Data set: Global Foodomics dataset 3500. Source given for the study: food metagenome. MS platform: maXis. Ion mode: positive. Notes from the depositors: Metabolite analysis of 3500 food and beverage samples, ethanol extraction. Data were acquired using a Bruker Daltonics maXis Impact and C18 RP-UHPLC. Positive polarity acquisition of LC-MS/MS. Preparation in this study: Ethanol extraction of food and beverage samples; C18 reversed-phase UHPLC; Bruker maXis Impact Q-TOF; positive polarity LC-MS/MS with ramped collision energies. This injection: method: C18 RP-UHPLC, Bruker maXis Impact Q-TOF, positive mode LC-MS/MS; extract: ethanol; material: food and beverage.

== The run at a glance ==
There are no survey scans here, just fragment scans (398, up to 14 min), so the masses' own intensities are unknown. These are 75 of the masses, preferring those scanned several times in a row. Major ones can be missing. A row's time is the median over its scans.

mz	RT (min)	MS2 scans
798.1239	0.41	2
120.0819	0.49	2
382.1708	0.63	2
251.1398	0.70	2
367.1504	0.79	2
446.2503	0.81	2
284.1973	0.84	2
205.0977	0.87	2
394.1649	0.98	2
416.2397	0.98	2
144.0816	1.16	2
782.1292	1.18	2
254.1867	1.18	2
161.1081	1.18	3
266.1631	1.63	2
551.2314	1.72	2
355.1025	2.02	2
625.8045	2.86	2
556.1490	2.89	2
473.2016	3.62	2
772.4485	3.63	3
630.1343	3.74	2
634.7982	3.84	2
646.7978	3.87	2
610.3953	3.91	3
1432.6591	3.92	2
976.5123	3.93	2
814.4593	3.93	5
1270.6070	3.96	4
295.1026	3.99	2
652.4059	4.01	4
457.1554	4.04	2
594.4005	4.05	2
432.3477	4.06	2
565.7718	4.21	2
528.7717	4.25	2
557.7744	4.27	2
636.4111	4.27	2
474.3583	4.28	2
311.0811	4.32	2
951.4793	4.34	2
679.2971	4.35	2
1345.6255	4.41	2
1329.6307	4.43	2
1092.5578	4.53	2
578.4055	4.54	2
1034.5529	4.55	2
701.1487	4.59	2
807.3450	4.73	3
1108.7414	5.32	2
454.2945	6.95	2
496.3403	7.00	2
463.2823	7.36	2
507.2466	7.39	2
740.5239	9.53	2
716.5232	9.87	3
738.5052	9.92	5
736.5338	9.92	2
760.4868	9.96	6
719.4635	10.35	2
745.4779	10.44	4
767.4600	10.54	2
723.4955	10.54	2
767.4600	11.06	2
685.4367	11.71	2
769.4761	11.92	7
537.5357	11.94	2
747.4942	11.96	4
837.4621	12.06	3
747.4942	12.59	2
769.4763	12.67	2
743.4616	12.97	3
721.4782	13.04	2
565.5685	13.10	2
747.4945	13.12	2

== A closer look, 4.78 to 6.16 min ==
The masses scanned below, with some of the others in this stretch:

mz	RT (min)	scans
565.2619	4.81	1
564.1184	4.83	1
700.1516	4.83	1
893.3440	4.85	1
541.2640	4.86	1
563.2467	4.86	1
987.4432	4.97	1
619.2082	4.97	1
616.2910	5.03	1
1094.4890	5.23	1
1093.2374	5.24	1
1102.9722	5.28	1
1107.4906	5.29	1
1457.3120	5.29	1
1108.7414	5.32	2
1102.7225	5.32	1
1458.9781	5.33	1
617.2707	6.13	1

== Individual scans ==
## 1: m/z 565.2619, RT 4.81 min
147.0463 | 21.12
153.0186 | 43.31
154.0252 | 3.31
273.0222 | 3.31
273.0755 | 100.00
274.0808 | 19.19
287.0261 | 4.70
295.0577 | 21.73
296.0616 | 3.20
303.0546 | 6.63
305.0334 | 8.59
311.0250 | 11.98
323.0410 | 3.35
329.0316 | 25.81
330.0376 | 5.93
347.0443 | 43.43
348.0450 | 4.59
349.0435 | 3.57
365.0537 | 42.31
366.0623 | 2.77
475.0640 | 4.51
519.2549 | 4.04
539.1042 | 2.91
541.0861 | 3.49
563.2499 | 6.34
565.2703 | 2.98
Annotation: C27H42NaO11+; most likely C27H42O11 as [M+Na]+. No structure assigned. Another ion of the same compound would help confirm this. (p = 0.79)

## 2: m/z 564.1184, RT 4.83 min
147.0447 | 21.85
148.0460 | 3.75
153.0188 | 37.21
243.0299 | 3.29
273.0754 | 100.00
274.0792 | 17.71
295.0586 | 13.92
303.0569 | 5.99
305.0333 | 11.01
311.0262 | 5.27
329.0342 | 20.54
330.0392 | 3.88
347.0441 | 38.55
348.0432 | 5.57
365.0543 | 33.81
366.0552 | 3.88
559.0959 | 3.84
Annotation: Ranked ion formulas (unconfirmed): C19H27NNaO17+ 0.24. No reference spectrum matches.

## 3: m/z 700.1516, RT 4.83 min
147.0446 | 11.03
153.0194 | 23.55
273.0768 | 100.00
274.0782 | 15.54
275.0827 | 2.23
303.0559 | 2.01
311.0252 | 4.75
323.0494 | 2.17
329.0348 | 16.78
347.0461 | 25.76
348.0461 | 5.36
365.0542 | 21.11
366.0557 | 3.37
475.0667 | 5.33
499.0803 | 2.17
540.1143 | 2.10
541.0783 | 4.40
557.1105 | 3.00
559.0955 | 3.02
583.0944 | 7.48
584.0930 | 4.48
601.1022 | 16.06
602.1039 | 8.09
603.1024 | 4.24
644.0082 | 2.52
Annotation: Ranked ion formulas (unconfirmed): C32H30NO17+ 0.40. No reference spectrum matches.

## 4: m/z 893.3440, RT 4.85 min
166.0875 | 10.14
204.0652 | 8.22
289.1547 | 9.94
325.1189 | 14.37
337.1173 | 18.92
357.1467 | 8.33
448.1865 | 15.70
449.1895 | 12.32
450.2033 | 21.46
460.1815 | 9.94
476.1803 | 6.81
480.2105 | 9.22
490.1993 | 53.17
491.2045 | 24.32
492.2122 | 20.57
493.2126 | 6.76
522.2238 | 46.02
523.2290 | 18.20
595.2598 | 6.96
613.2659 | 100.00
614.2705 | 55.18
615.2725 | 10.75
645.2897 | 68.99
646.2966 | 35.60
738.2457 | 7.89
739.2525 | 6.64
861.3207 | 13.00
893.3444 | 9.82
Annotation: Precursor loses CH4O to 861.3207. Assigned product ions: 861.3207 C43H49N4O15+, 490.1993 C27H28N3O6+, 450.2033 C25H28N3O5+, 325.1189 C18H17N2O4+, 289.1547 C16H21N2O3+, 166.0875 C9H12NO2+. C44H53N4O16+; most likely C44H52N4O16 as [M+H]+. No structure assigned. (p = 0.90). Class: Tetrapyrroles and derivatives.
Chance of each structure for C44H52N4O16 [M+H]+: C=CC1=C(C)C(Cc2[nH]c(C3c4[nH]c(Cc5[nH]c(C=O)c(C)c5CCOC5OC(COC(=O)CC(=O)O)C(O)C(O)C5O)c(C)c4C(=O)C3C(=O)OC)c(CCC(=O)O)c2C)NC1=O (in silico) (15%); something else (85%)

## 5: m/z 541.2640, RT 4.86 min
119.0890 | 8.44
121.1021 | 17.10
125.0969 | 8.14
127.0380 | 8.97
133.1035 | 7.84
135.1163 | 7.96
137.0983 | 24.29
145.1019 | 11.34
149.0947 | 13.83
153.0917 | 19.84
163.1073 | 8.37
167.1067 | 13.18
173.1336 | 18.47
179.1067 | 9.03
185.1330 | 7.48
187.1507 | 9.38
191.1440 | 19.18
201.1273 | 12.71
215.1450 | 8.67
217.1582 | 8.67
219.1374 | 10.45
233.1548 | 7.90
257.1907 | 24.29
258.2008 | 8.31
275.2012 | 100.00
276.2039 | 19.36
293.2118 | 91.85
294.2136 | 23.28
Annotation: Fragments: 293.2118 C18H29O3+, 275.2012 C18H27O2+, 257.1907 C18H25O+, 153.0917 C9H13O2+. C27H41O11+; most likely C27H40O11 as [M+H]+. No structure assigned. (p = 0.77)

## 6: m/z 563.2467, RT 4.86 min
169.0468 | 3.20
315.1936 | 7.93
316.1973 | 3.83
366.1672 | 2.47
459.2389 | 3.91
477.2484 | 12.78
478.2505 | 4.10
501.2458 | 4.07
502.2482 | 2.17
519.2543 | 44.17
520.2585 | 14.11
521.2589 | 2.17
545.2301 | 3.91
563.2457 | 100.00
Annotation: Appears at about the same time as scan 5, and together they fit one molecule, C27H40O11, as [M+H]+ there and [M+Na]+ here. The ion is then C27H40NaO11+.

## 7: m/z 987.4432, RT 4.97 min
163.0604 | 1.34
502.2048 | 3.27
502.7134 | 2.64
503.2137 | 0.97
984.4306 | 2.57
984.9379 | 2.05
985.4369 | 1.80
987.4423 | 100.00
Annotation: The ion is C45H72NaO22+. Another ion of the same compound would help confirm this.

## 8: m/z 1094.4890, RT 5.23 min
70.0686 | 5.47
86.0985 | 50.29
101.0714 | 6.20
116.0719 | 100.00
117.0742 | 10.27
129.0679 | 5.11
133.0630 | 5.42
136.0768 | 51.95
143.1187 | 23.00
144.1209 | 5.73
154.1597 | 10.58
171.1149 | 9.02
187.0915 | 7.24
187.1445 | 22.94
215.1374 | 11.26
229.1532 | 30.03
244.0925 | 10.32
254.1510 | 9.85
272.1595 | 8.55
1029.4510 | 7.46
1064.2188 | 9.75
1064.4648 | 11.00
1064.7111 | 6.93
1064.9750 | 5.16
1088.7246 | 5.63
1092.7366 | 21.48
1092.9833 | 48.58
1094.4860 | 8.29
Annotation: By mass alone: 154.1597 C10H20N+, 116.0719 C5H10NO2+, 101.0714 C4H9N2O+. No confident formula. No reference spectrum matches.

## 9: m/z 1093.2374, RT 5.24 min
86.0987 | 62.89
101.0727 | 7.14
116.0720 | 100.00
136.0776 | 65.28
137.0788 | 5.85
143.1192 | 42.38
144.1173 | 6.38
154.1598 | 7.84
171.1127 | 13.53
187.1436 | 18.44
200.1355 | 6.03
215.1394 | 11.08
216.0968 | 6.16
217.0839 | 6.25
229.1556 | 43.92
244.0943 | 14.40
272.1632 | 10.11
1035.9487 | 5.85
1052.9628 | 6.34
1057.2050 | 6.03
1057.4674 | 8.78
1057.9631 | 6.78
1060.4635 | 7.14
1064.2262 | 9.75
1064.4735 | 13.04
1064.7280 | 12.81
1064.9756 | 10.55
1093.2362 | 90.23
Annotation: By mass alone: 154.1598 C10H20N+, 136.0776 C8H10NO+, 116.0720 C5H10NO2+, 101.0727 C4H9N2O+. Possible markers: 136.0776 (tyrosine immonium). No confident formula. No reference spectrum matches.

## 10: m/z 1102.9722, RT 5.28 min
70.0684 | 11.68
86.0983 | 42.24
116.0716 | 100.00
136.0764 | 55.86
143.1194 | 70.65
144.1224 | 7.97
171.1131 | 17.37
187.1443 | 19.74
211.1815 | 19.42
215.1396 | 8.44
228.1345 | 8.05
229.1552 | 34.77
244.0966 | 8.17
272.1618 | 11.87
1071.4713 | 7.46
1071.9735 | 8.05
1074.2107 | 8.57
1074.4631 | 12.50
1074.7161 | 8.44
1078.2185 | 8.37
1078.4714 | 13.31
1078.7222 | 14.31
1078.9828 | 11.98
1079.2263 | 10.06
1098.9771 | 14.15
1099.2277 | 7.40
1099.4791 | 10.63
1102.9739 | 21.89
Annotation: By mass alone: 143.1194 C7H15N2O+, 116.0716 C5H10NO2+. No confident formula. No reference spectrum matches.

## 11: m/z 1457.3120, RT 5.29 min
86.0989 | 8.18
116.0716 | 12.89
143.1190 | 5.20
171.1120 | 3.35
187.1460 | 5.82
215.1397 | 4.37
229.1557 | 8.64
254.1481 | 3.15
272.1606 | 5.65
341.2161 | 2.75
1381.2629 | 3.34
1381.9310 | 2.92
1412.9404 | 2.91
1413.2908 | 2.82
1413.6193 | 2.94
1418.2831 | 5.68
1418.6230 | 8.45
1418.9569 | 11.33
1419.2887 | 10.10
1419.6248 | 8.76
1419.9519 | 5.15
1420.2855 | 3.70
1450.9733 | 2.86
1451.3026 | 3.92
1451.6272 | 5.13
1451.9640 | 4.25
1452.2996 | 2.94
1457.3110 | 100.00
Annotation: By mass alone: 116.0716 C5H10NO2+. No confident formula. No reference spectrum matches.

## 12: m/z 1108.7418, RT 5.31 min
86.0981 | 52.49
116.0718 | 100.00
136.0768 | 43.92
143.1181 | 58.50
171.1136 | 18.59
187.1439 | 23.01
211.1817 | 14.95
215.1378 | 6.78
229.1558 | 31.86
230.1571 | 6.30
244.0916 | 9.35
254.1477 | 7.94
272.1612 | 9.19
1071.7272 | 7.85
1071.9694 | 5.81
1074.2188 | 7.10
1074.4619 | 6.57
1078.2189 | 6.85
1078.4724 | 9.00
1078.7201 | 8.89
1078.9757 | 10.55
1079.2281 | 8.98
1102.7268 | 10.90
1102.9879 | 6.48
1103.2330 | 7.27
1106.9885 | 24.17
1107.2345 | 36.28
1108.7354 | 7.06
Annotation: By mass alone: 116.0718 C5H10NO2+, 86.0981 C5H12N+. Possible markers: 86.0981 (leucine or isoleucine immonium). No confident formula. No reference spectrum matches.

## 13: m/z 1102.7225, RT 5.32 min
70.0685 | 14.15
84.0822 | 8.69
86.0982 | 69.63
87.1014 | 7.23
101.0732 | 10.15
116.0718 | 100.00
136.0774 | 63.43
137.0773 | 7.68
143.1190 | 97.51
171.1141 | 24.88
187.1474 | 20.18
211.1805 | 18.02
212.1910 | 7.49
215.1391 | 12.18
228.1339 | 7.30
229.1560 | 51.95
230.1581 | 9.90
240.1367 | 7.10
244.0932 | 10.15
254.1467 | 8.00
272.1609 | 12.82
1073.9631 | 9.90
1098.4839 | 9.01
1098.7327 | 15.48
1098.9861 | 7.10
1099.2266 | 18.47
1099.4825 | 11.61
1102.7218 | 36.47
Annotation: By mass alone: 136.0774 C8H10NO+, 116.0718 C5H10NO2+, 84.0822 C5H10N+. Possible markers: 136.0774 (tyrosine immonium). No confident formula. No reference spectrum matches.

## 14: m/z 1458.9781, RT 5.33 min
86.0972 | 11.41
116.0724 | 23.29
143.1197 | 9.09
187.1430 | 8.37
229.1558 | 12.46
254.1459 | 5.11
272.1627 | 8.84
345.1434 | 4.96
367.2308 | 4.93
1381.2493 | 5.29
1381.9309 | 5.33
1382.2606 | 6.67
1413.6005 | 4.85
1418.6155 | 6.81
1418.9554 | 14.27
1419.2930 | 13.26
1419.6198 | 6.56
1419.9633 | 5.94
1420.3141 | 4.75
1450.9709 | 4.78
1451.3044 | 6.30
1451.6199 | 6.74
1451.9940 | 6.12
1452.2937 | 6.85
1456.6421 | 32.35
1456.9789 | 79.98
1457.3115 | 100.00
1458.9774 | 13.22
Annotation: By mass alone: 143.1197 C7H15N2O+, 116.0724 C5H10NO2+, 86.0972 C5H12N+. No confident formula. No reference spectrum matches.

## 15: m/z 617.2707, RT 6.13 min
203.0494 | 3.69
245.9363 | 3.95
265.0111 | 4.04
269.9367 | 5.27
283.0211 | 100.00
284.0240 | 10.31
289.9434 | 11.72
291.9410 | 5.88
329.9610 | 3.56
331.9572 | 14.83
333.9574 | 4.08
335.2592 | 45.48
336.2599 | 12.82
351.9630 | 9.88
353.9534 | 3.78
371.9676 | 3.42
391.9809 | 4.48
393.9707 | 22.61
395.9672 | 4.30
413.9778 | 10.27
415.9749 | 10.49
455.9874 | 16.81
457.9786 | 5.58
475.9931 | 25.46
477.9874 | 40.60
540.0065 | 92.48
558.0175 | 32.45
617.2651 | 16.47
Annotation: C27H47NaO12P+; most likely C27H47O12P as [M+Na]+. No structure assigned. Some main peaks are unassigned, so the spectrum may be mixed.

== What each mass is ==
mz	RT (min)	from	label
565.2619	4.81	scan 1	probably C27H42O11 [M+Na]+
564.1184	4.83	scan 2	not assigned
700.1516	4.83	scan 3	not assigned
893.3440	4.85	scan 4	probably C44H52N4O16 [M+H]+
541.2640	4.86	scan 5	probably C27H40O11 [M+H]+
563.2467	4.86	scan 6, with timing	probably [M+Na]+ of the molecule that gives 541.2640 (C27H40O11)
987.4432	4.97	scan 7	probably C45H72NaO22+
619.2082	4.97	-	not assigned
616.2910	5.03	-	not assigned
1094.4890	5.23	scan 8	not assigned
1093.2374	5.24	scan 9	not assigned
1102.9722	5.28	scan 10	not assigned
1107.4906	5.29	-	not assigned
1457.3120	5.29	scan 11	not assigned
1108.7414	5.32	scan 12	not assigned
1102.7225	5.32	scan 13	not assigned
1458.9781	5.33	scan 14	not assigned
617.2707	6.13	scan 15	probably C27H47O12P [M+Na]+ (the spectrum may be mixed)

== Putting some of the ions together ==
- At 4.86 min, 2 masses probably come from one molecule, C27H40O11: 541.2640 [M+H]+ and 563.2467 [M+Na]+.